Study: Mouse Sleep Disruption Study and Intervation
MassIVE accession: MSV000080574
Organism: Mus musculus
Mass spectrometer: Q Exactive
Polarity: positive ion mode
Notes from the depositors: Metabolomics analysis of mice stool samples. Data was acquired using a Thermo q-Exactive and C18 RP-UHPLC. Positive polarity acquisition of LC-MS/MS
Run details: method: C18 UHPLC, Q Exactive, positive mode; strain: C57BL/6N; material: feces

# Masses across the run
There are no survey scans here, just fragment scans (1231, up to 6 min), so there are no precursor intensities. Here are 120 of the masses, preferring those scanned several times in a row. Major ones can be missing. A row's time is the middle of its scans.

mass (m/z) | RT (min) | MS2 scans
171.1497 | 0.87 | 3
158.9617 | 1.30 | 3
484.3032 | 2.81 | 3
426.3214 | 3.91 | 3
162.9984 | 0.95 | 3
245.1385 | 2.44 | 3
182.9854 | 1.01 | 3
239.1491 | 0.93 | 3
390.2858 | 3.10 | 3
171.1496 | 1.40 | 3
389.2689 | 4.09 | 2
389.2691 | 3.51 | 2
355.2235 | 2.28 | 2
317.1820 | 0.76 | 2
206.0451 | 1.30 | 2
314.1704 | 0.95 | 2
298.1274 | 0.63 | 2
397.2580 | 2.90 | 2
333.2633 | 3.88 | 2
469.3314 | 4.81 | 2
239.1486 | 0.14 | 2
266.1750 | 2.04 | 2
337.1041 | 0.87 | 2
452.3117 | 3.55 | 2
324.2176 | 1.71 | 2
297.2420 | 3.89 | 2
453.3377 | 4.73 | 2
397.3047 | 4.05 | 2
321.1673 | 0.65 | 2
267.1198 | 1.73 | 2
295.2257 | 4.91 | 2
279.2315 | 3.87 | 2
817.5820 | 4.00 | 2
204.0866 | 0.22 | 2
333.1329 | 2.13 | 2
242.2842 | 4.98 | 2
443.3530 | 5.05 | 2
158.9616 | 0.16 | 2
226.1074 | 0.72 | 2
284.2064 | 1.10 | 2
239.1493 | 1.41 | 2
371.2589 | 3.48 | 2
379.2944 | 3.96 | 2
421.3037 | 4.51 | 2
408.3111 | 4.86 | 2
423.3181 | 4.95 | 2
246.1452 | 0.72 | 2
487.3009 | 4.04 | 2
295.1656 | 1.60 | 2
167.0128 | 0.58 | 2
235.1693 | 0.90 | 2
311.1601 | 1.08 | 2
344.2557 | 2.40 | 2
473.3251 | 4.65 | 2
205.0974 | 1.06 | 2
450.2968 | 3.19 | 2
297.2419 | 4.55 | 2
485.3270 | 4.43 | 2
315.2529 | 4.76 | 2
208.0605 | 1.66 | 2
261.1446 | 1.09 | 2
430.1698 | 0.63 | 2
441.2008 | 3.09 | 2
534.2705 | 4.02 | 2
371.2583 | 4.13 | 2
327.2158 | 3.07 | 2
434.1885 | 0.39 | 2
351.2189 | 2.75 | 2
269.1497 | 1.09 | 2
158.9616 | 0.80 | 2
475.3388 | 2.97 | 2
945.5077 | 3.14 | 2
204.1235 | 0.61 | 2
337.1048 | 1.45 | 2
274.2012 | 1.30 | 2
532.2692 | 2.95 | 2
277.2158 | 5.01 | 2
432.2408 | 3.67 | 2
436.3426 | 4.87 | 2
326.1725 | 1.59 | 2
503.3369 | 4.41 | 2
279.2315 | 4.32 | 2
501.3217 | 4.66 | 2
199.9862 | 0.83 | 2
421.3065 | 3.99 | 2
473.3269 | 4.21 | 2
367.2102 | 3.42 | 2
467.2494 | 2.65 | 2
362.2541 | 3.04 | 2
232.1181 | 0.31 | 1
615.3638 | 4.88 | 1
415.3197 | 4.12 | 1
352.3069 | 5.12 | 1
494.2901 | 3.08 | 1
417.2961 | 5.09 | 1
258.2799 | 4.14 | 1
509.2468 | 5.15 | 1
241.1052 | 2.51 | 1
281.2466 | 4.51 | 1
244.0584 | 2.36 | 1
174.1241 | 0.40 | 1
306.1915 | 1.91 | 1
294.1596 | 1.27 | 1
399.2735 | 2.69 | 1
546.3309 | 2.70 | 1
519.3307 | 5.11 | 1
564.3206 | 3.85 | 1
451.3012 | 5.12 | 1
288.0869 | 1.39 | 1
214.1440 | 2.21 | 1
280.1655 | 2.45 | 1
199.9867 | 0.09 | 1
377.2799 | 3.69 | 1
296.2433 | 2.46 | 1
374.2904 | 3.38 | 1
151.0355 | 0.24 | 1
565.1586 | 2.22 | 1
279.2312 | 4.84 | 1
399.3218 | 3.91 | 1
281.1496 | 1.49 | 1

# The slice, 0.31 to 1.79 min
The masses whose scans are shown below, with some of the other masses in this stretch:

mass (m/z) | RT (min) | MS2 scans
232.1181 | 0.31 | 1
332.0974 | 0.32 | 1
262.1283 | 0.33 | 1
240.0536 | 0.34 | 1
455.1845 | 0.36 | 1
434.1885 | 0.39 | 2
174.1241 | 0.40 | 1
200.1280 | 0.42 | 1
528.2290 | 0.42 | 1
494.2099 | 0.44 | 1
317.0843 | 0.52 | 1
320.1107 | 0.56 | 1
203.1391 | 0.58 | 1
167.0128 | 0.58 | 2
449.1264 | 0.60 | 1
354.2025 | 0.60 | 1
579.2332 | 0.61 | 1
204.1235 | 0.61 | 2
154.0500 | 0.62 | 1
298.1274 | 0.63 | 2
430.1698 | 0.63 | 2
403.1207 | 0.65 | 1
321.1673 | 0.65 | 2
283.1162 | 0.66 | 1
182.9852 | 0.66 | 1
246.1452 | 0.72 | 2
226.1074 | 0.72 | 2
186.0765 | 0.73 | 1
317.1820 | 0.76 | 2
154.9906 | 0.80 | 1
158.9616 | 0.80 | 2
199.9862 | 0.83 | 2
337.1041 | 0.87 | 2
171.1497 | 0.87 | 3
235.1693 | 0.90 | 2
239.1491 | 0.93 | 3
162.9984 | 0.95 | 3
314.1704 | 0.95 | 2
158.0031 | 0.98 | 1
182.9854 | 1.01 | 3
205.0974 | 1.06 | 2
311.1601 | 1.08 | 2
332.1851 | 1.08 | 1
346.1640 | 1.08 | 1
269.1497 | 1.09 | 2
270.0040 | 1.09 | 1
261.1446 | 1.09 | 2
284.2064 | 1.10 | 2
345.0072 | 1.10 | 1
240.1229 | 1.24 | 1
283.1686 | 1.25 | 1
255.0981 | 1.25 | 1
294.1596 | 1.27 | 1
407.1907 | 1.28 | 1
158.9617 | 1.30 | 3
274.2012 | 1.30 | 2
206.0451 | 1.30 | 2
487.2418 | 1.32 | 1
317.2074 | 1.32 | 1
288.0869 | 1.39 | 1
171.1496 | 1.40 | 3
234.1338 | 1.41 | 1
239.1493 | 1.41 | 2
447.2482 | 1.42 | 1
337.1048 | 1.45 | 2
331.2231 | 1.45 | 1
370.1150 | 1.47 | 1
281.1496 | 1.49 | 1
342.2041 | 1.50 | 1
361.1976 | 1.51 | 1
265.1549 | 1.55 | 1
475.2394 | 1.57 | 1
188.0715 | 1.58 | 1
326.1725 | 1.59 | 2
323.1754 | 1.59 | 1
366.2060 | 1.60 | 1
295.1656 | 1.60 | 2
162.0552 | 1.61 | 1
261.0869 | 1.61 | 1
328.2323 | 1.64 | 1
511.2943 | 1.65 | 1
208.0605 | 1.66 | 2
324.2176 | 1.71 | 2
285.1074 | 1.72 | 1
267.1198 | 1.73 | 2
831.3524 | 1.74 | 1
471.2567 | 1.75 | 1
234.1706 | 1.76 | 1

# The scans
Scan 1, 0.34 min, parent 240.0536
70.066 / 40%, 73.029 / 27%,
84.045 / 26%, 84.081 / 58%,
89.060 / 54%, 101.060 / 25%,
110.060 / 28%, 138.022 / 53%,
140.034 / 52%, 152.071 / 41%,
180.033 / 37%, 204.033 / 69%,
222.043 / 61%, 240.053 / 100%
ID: Tentative composition C7H14NO6S+. Estimated probability 0.57.
Annotated peaks:
- 70.066 = C4H8N+
- 73.029 = C3H5O2+
- 84.045 = C4H6NO+
- 84.081 = C5H10N+
- 89.060 = C4H9O2+
- 101.060 = C5H9O2+
- 110.060 = C6H8NO+
- 138.022 = C3H8NO3S+
- 140.034 = C6H6NO3+
- 180.033 = C5H10NO4S+ loss of C2H4O2
- 204.033 = C7H10NO4S+ loss of 2 H2O
- 222.043 = C7H12NO5S+ loss of H2O
- 240.053 = C7H14NO6S+ precursor

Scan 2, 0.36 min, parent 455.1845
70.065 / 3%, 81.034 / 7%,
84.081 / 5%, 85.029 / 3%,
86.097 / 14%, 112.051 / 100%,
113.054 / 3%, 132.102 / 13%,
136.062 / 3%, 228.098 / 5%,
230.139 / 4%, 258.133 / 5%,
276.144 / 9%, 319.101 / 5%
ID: Small ions: 86.097 C5H12N+, 81.034 C5H5O+.

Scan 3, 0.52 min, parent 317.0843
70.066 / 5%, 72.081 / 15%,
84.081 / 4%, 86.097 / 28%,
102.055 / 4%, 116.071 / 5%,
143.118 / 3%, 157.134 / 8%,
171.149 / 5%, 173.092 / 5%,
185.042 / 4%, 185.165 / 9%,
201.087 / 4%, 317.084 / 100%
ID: Losses from the precursor: C5H8O4 to 185.042. Small ions: 116.071 C5H10NO2+, 102.055 C4H8NO2+, 86.097 C5H12N+, 84.081 C5H10N+, 72.081 C4H10N+, 70.066 C4H8N+.

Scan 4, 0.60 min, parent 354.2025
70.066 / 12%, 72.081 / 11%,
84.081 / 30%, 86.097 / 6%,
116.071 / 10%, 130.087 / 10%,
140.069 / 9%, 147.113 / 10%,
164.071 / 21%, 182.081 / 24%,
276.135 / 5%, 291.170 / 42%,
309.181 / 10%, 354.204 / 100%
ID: Losses from the precursor: CH3NO to 309.181. Small ions: 130.087 C6H12NO2+, 116.071 C5H10NO2+, 86.097 C5H12N+, 84.081 C5H10N+, 72.081 C4H10N+, 70.066 C4H8N+. Formula candidates: C17H28N3O5+, score 0.48.

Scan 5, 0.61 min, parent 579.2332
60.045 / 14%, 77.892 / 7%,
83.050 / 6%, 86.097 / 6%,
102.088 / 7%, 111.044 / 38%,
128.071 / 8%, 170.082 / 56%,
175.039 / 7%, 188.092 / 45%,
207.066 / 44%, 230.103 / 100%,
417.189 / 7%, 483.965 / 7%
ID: Small ions: 111.044 C6H7O2+, 86.097 C5H12N+, 83.050 C5H7O+, 60.045 C2H6NO+.

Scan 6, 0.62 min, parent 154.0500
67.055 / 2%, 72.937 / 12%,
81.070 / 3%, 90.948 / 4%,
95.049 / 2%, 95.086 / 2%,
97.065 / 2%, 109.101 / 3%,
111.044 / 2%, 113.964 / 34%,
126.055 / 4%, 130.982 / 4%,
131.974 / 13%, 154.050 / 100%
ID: Tentative composition C7H8NO3+. May be an in-source fragment.

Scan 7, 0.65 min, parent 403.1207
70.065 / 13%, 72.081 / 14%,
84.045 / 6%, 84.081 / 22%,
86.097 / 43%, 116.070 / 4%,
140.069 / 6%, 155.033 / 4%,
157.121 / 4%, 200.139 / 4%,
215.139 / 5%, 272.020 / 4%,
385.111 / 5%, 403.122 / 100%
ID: Losses from the precursor: H2O to 385.111. Small ions: 116.070 C5H10NO2+, 86.097 C5H12N+, 84.081 C5H10N+, 84.045 C4H6NO+, 72.081 C4H10N+, 70.065 C4H8N+.

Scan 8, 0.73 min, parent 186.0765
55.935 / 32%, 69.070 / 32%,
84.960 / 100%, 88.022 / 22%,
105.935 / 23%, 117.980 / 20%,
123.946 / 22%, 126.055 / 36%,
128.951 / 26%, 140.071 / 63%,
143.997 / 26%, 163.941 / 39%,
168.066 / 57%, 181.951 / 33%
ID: Ion C8H12NO4+, likely [M+H]+ of C8H11NO4; structure open. Some main peaks are unassigned, so the spectrum may be mixed.

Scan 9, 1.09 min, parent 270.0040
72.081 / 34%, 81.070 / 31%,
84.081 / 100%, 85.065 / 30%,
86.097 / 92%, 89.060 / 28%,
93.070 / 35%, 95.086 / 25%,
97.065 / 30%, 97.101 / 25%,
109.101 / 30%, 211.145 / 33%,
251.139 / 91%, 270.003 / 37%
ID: Composition C8H9NNaO6S+; not identified further. Another ion of the same compound would help confirm this.

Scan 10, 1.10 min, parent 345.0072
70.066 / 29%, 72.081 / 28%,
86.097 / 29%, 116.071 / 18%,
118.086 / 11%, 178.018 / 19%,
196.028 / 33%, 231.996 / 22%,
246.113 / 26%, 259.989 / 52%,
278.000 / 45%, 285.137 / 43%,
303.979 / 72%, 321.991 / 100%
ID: Small ions: 118.086 C5H12NO2+, 116.071 C5H10NO2+, 86.097 C5H12N+, 72.081 C4H10N+, 70.066 C4H8N+.

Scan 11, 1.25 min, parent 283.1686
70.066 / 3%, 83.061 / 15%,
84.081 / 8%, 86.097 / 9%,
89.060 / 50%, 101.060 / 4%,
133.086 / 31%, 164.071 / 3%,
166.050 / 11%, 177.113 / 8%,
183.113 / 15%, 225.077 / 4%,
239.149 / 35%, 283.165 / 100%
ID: Small ions: 101.060 C5H9O2+, 89.060 C4H9O2+, 86.097 C5H12N+, 84.081 C5H10N+, 83.061 C4H7N2+, 70.066 C4H8N+.

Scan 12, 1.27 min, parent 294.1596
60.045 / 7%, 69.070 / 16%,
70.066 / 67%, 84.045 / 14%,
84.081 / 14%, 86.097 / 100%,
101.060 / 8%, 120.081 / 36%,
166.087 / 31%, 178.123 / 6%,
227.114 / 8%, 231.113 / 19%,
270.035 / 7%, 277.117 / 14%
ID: Formula candidates: C18H20N3O+, score 0.74. Top candidate: [M+H]+ of C18H19N3O. Under C18H20N3O+: fragment formulas: 178.123 C11H16NO+, 120.081 C8H10N+, 86.097 C5H12N+, 84.081 C5H10N+, 84.045 C4H6NO+, 70.066 C4H8N+, 69.070 C5H9+, 60.045 C2H6NO+.

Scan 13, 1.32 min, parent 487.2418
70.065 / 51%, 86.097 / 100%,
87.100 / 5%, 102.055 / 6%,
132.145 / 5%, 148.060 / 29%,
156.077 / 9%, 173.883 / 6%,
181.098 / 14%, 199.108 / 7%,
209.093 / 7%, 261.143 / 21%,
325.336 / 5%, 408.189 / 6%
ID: Ion C21H35N4O9+, likely [M+H]+ of C21H34N4O9; structure open. Estimated probability 0.90.
Candidates for C21H34N4O9 [M+H]+, with the chance of each:
- 7% CC(C)CC(NC(=O)C1CCCN1C(=O)C(N)CCC(=O)O)C(=O)NC(CCC(=O)O)C(=O)O (in silico)
- 3% CCC(C)C(NC(=O)C1CCCN1C(=O)C(N)CCC(=O)O)C(=O)NC(CCC(=O)O)C(=O)O (in silico)
- 90% none of these
Annotated peaks:
- 70.065 = C4H8N+
- 86.097 = C5H12N+
- 102.055 = C4H8NO2+
- 148.060 = C5H10NO4+
- 156.077 = C6H10N3O2+
- 181.098 = C9H13N2O2+
- 199.108 = C9H15N2O3+
- 209.093 = C10H13N2O3+

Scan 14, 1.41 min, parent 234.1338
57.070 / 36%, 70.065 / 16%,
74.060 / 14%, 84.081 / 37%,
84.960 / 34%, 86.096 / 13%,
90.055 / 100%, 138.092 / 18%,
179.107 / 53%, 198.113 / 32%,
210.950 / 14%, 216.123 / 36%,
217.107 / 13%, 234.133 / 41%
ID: Composition C10H20NO5+; not identified further. Estimated probability 0.93.
Annotated peaks:
- 57.070 = C4H9+
- 70.065 = C4H8N+
- 74.060 = C3H8NO+
- 84.081 = C5H10N+
- 86.096 = C5H12N+
- 90.055 = C3H8NO2+
- 138.092 = C8H12NO+
- 198.113 = C10H16NO3+ loss of 2 H2O
- 216.123 = C10H18NO4+ loss of H2O
- 217.107 = C10H17O5+ loss of NH3
- 234.133 = C10H20NO5+ precursor

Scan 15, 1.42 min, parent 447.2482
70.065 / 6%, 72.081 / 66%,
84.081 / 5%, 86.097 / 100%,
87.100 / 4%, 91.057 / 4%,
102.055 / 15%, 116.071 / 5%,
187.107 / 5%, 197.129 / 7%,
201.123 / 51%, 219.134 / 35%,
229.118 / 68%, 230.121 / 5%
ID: Ion C19H35N4O8+, likely [M+H]+ of C19H34N4O8; structure open. Estimated probability 0.94.
Candidates for C19H34N4O8 [M+H]+, with the chance of each:
- 19% CC(C)CC(NC(=O)C(CO)NC(=O)C(CCC(=O)O)NC(=O)C(N)C(C)C)C(=O)O (in silico)
- 81% none of these
Annotated peaks:
- 70.065 = C4H8N+
- 72.081 = C4H10N+
- 84.081 = C5H10N+
- 86.097 = C5H12N+
- 102.055 = C4H8NO2+
- 116.071 = C5H10NO2+
- 187.107 = C8H15N2O3+
- 197.129 = C10H17N2O2+
- 201.123 = C9H17N2O3+
- 219.134 = C9H19N2O4+
- 229.118 = C10H17N2O4+

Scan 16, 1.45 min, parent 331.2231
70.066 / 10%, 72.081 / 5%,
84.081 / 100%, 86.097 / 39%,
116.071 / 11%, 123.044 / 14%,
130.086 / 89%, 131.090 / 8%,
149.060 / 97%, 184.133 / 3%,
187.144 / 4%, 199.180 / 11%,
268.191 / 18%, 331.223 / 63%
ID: Ion C16H31N2O5+, likely [M+H]+ of C16H30N2O5; structure open. Estimated probability 0.90. Likely class: Carboxylic acids and derivatives.
Candidates for C16H30N2O5 [M+H]+, with the chance of each:
- 12% NC(CCCCNC(=O)CCCCCCCCC(=O)O)C(=O)O (in silico)
- 7% NCCCCC(NC(=O)CCCCCCCCC(=O)O)C(=O)O (in silico)
- 81% none of these
Annotated peaks:
- 70.066 = C4H8N+
- 72.081 = C4H10N+
- 84.081 = C5H10N+
- 86.097 = C5H12N+
- 116.071 = C5H10NO2+
- 123.044 = C7H7O2+
- 130.086 = C6H12NO2+
- 149.060 = C9H9O2+
- 187.144 = C9H19N2O2+
- 199.180 = C11H23N2O+
- 268.191 = C15H26NO3+ loss of CH5NO2
- 331.223 = C16H31N2O5+ precursor

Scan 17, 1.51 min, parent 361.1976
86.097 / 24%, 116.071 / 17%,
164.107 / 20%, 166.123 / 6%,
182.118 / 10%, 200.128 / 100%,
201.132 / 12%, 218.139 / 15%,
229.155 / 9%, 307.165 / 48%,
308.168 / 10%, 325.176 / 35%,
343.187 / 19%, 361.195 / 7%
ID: Ion C16H29N2O7+, likely [M+H]+ of C16H28N2O7; structure open. Estimated probability 0.78. Likely class: Carboxylic acids and derivatives.
Annotated peaks:
- 86.097 = C5H12N+
- 116.071 = C5H10NO2+
- 164.107 = C10H14NO+
- 166.123 = C10H16NO+
- 182.118 = C10H16NO2+
- 200.128 = C10H18NO3+
- 218.139 = C10H20NO4+
- 229.155 = C11H21N2O3+
- 307.165 = C16H23N2O4+ loss of 3 H2O
- 325.176 = C16H25N2O5+ loss of 2 H2O
- 343.187 = C16H27N2O6+ loss of H2O
- 361.195 = C16H29N2O7+ precursor

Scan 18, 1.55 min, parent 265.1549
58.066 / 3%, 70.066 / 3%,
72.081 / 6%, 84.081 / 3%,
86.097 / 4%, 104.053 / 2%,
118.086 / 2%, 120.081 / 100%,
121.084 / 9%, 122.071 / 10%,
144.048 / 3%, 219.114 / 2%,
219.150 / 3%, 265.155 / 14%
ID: Phenylalanylvaline, C14H20N2O3, [M+H]+, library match (level 2). SMILES CC(C)C(NC(=O)C(N)Cc1ccccc1)C(=O)O.
Annotated peaks:
- 70.066 = C4H8N+
- 72.081 = C4H10N+ valine immonium
- 84.081 = C5H10N+
- 86.097 = C5H12N+
- 118.086 = C5H12NO2+
- 120.081 = C8H10N+ phenylalanine immonium
- 219.150 = C13H19N2O+ loss of CH2O2
- 265.155 = C14H21N2O3+ precursor

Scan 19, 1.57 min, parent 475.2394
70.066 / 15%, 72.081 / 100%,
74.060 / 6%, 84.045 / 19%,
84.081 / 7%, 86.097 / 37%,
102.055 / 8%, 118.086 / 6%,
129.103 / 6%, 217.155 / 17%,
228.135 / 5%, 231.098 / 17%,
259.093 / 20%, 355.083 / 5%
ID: Ion C20H35N4O9+, likely [M+H]+ of C20H34N4O9; structure open. This scan alone may not settle the call. Estimated probability 0.90.
Candidates for C20H34N4O9 [M+H]+, with the chance of each:
- 11% CC(C)C(NC(=O)C(NC(=O)C(CCC(=O)O)NC(=O)C(N)CCC(=O)O)C(C)C)C(=O)O (in silico)
- 89% none of these
Annotated peaks:
- 70.066 = C4H8N+
- 72.081 = C4H10N+
- 74.060 = C3H8NO+
- 84.045 = C4H6NO+
- 84.081 = C5H10N+
- 86.097 = C5H12N+
- 102.055 = C4H8NO2+
- 118.086 = C5H12NO2+
- 129.103 = C6H13N2O+
- 217.155 = C10H21N2O3+
- 228.135 = C10H18N3O3+
- 231.098 = C9H15N2O5+
- 259.093 = C10H15N2O6+

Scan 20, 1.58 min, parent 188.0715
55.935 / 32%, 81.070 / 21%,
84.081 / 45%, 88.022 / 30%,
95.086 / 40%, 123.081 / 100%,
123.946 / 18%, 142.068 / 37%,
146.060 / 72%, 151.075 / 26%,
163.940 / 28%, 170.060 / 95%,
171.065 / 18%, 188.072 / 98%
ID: Composition C11H10NO2+; not identified further. May be an in-source fragment.

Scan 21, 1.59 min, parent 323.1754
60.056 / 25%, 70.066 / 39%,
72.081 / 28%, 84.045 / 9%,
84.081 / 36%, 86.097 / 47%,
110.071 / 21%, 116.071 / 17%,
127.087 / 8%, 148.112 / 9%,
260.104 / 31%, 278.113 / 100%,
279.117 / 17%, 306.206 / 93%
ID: Small ions: 148.112 C10H14N+, 116.071 C5H10NO2+, 86.097 C5H12N+, 84.081 C5H10N+, 84.045 C4H6NO+, 72.081 C4H10N+, 70.066 C4H8N+.

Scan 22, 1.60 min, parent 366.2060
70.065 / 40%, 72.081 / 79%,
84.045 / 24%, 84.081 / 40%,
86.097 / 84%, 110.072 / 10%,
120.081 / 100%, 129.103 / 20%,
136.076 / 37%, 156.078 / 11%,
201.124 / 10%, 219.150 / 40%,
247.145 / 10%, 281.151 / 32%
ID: Tentative composition C15H32N3O5S+. Another ion of the same compound would help confirm this. Estimated probability 0.84.
Annotated peaks:
- 70.065 = C4H8N+
- 72.081 = C4H10N+
- 84.045 = C4H6NO+
- 84.081 = C5H10N+
- 86.097 = C5H12N+
- 110.072 = C5H8N3+
- 120.081 = C8H10N+
- 129.103 = C6H13N2O+
- 136.076 = C8H10NO+
- 156.078 = C6H10N3O2+
- 201.124 = C9H17N2O3+
- 219.150 = C13H19N2O+
- 247.145 = C14H19N2O2+

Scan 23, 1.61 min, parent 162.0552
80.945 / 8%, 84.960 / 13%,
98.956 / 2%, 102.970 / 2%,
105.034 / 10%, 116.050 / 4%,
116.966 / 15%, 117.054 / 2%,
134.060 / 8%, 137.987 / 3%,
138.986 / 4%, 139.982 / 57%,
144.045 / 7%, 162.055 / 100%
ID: Composition C9H8NO2+; not identified further. May be an in-source fragment.

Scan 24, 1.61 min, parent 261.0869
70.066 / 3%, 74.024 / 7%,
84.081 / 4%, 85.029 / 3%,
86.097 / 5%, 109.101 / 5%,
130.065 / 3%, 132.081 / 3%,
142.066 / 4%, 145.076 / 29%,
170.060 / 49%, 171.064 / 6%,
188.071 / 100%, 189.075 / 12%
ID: [M+H]+ of C13H12N2O4, probably O=C(O)C1Cc2c([nH]c3ccccc23)C(C(=O)O)N1. Estimated probability 0.71.
Candidates for C13H12N2O4 [M+H]+, with the chance of each:
- 71% O=C(O)C1Cc2c([nH]c3ccccc23)C(C(=O)O)N1
- 29% none of these
Annotated peaks:
- 74.024 = C2H4NO2+
- 145.076 = C9H9N2+
- 170.060 = C11H8NO+ loss of C2H5NO3
- 188.071 = C11H10NO2+ loss of C2H3NO2

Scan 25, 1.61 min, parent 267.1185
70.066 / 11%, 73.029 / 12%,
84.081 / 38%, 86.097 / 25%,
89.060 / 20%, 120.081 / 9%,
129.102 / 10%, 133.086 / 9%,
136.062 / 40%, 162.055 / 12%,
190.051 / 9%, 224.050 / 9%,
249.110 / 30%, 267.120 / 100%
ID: Tentative composition C10H15N6O3+. Estimated probability 0.59.
Annotated peaks:
- 70.066 = C4H8N+
- 73.029 = C3H5O2+
- 84.081 = C5H10N+
- 86.097 = C5H12N+
- 89.060 = C4H9O2+
- 129.102 = C6H13N2O+
- 133.086 = C6H13O3+
- 136.062 = C5H6N5+
- 249.110 = C10H13N6O2+ loss of H2O
- 267.120 = C10H15N6O3+ precursor

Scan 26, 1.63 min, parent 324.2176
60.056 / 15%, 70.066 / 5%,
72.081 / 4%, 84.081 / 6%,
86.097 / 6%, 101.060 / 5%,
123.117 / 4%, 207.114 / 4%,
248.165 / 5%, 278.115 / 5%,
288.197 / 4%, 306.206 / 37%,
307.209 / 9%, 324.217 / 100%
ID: Ion C18H30NO4+, likely [M+H]+ of C18H29NO4; structure open. Estimated probability 0.72.
Annotated peaks:
- 70.066 = C4H8N+
- 72.081 = C4H10N+
- 84.081 = C5H10N+
- 86.097 = C5H12N+
- 101.060 = C5H9O2+
- 123.117 = C9H15+
- 248.165 = C15H22NO2+ loss of C3H8O2
- 288.197 = C18H26NO2+ loss of 2 H2O
- 306.206 = C18H28NO3+ loss of H2O
- 324.217 = C18H30NO4+ precursor

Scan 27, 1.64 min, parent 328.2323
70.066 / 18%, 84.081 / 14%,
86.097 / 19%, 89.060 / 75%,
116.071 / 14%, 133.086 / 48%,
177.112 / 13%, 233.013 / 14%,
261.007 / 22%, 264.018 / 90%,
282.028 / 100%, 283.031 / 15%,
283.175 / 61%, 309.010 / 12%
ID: Tentative composition C14H34NO7+. This scan alone may not settle the call.

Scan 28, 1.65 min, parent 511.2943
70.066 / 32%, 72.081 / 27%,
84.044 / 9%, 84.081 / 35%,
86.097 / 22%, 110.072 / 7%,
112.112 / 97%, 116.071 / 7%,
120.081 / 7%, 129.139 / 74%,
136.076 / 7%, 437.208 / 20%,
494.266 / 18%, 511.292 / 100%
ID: Tentative composition C28H39N4O5+. Estimated probability 0.66.
Annotated peaks:
- 70.066 = C4H8N+
- 72.081 = C4H10N+
- 84.044 = C4H6NO+
- 84.081 = C5H10N+
- 86.097 = C5H12N+
- 110.072 = C5H8N3+
- 112.112 = C7H14N+
- 116.071 = C5H10NO2+
- 120.081 = C8H10N+
- 129.139 = C7H17N2+
- 136.076 = C8H10NO+
- 437.208 = C25H29N2O5+ loss of C3H10N2
- 494.266 = C28H36N3O5+ loss of NH3
- 511.292 = C28H39N4O5+ precursor

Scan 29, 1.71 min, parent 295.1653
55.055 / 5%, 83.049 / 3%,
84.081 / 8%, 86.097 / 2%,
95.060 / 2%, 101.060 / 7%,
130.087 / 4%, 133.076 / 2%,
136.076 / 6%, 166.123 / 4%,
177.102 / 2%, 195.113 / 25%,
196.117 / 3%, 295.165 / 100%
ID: Composition C15H23N2O4+; not identified further. Estimated probability 1.00.
Annotated peaks:
- 55.055 = C4H7+
- 83.049 = C5H7O+
- 84.081 = C5H10N+
- 86.097 = C5H12N+
- 95.060 = C5H7N2+
- 101.060 = C5H9O2+
- 130.087 = C6H12NO2+
- 133.076 = C8H9N2+
- 136.076 = C8H10NO+
- 166.123 = C10H16NO+
- 177.102 = C10H13N2O+
- 195.113 = C10H15N2O2+
- 295.165 = C15H23N2O4+ precursor

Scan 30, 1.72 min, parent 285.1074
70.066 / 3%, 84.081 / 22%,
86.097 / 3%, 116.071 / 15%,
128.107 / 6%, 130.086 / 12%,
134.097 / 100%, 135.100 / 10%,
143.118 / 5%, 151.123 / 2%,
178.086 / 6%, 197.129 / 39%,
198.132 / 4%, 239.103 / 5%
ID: Formula only (level 4): C12H16N2O6, [M+H]+.
Annotated peaks:
- 84.081 = C5H10N+
- 116.071 = C5H10NO2+
- 128.107 = C7H14NO+
- 130.086 = C6H12NO2+
- 134.097 = C9H12N+
- 178.086 = C10H12NO2+
- 197.129 = C10H17N2O2+ loss of C2O4
- 239.103 = C11H15N2O4+ loss of CH2O2

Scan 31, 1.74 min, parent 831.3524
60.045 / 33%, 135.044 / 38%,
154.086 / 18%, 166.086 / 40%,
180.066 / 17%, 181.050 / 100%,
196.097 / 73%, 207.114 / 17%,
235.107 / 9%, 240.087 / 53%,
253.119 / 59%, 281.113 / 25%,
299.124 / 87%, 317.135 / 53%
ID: Small ions: 60.045 C2H6NO+.

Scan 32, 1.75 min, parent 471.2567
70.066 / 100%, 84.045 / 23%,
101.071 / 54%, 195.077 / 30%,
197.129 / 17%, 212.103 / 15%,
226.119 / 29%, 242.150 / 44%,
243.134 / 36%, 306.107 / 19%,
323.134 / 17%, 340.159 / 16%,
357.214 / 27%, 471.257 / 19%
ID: Ion C20H35N6O7+, likely [M+H]+ of C20H34N6O7; structure open. Estimated probability 1.00.
Candidates for C20H34N6O7 [M+H]+, with the chance of each:
- 9% CC(C)CC(NC(=O)C(CCC(N)=O)NC(=O)C1CCCN1C(=O)C(N)CC(N)=O)C(=O)O (in silico)
- 4% CCC(C)C(NC(=O)C(CCC(N)=O)NC(=O)C1CCCN1C(=O)C(N)CC(N)=O)C(=O)O (in silico)
- 87% none of these
Annotated peaks:
- 70.066 = C4H8N+
- 84.045 = C4H6NO+
- 101.071 = C4H9N2O+
- 195.077 = C9H11N2O3+
- 197.129 = C10H17N2O2+
- 212.103 = C9H14N3O3+
- 226.119 = C10H16N3O3+
- 242.150 = C11H20N3O3+
- 243.134 = C11H19N2O4+
- 323.134 = C14H19N4O5+
- 357.214 = C16H29N4O5+
- 471.257 = C20H35N6O7+ precursor

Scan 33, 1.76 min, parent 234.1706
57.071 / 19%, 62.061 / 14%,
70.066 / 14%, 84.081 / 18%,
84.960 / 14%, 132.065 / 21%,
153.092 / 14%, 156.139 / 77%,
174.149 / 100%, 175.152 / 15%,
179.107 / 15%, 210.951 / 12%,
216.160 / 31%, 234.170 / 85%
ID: Composition C11H24NO4+; not identified further. Estimated probability 1.00.
Annotated peaks:
- 57.071 = C4H9+
- 62.061 = C2H8NO+
- 70.066 = C4H8N+
- 84.081 = C5H10N+
- 132.065 = C5H10NO3+
- 153.092 = C9H13O2+
- 156.139 = C9H18NO+ loss of C2H6O3
- 174.149 = C9H20NO2+ loss of C2H4O2
- 216.160 = C11H22NO3+ loss of H2O
- 234.170 = C11H24NO4+ precursor

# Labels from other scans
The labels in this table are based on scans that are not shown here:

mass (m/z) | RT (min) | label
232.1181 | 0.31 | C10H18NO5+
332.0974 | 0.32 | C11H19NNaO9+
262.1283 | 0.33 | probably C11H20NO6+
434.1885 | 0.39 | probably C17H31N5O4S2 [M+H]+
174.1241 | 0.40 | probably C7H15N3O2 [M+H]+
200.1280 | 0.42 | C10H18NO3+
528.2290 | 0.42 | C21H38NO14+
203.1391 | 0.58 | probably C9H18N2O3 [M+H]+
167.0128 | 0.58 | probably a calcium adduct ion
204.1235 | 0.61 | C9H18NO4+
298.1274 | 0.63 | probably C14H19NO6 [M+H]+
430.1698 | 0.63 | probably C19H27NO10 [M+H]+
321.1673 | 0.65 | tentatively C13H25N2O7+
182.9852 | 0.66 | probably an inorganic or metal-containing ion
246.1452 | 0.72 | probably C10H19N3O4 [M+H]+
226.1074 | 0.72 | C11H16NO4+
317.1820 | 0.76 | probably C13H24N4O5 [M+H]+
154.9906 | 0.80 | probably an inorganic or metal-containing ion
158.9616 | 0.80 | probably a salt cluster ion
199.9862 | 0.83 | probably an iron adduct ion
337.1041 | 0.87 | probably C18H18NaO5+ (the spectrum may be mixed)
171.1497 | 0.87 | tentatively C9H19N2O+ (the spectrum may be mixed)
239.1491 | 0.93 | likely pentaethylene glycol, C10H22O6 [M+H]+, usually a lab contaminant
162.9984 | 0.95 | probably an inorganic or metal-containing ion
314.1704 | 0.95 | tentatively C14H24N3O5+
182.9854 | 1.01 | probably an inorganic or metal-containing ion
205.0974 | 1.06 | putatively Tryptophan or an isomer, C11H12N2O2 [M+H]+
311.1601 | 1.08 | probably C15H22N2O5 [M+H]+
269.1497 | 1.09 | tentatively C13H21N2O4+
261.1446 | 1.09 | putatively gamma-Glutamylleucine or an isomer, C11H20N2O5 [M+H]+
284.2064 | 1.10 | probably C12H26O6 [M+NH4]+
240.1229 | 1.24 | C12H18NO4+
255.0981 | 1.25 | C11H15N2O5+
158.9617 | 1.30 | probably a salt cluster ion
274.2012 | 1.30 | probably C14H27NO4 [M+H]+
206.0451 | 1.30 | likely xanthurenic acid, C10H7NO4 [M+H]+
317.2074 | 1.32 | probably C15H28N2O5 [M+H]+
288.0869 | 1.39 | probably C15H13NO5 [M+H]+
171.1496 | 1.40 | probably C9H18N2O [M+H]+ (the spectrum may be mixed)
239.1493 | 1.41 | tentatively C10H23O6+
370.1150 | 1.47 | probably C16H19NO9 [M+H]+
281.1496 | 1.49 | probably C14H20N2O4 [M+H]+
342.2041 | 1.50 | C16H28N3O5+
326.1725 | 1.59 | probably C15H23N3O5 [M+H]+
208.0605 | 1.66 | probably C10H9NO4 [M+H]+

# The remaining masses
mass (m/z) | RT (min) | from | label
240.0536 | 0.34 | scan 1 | tentatively C7H14NO6S+
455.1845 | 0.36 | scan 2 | unlabelled
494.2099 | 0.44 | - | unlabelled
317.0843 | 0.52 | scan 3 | unlabelled
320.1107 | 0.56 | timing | probably [M+Na]+ of the molecule that gives 298.1274 (C14H19NO6)
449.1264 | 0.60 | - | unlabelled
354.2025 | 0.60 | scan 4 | unlabelled
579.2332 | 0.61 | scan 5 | unlabelled
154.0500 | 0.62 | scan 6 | tentatively C7H8NO3+
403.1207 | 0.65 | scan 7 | unlabelled
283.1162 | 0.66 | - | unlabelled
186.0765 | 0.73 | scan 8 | probably C8H11NO4 [M+H]+ (the spectrum may be mixed)
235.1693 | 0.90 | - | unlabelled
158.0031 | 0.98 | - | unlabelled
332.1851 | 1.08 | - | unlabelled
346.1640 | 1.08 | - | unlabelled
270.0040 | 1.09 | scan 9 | probably C8H9NNaO6S+
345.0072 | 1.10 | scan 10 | unlabelled
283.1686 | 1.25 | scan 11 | unlabelled
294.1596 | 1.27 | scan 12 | unlabelled
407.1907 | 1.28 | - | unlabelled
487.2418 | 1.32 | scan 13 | probably C21H34N4O9 [M+H]+
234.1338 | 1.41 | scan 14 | C10H20NO5+
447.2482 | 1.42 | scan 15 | probably C19H34N4O8 [M+H]+
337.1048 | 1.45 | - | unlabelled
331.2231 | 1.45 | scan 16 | probably C16H30N2O5 [M+H]+
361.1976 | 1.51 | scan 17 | probably C16H28N2O7 [M+H]+
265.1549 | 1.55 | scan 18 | putatively Phenylalanylvaline, C14H20N2O3 [M+H]+
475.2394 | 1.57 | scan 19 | probably C20H34N4O9 [M+H]+
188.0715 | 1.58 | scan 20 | probably C11H10NO2+
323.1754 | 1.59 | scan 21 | unlabelled
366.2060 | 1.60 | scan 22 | tentatively C15H32N3O5S+
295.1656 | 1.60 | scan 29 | C15H23N2O4+
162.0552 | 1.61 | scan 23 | probably C9H8NO2+
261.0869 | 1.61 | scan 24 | likely O=C(O)C1Cc2c([nH]c3ccccc23)C(C(=O)O)N1, C13H12N2O4 [M+H]+
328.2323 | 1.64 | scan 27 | tentatively C14H34NO7+
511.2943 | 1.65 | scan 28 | tentatively C28H39N4O5+
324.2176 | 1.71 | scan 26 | probably C18H29NO4 [M+H]+
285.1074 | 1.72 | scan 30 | probably C12H16N2O6 [M+H]+
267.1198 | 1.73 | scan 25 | tentatively C10H15N6O3+
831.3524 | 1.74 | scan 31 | unlabelled
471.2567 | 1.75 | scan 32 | probably C20H34N6O7 [M+H]+
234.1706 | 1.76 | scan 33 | C11H24NO4+

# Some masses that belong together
- At 0.63 min, 2 masses probably come from one molecule, C14H19NO6: 298.1274 [M+H]+ and 320.1107 [M+Na]+.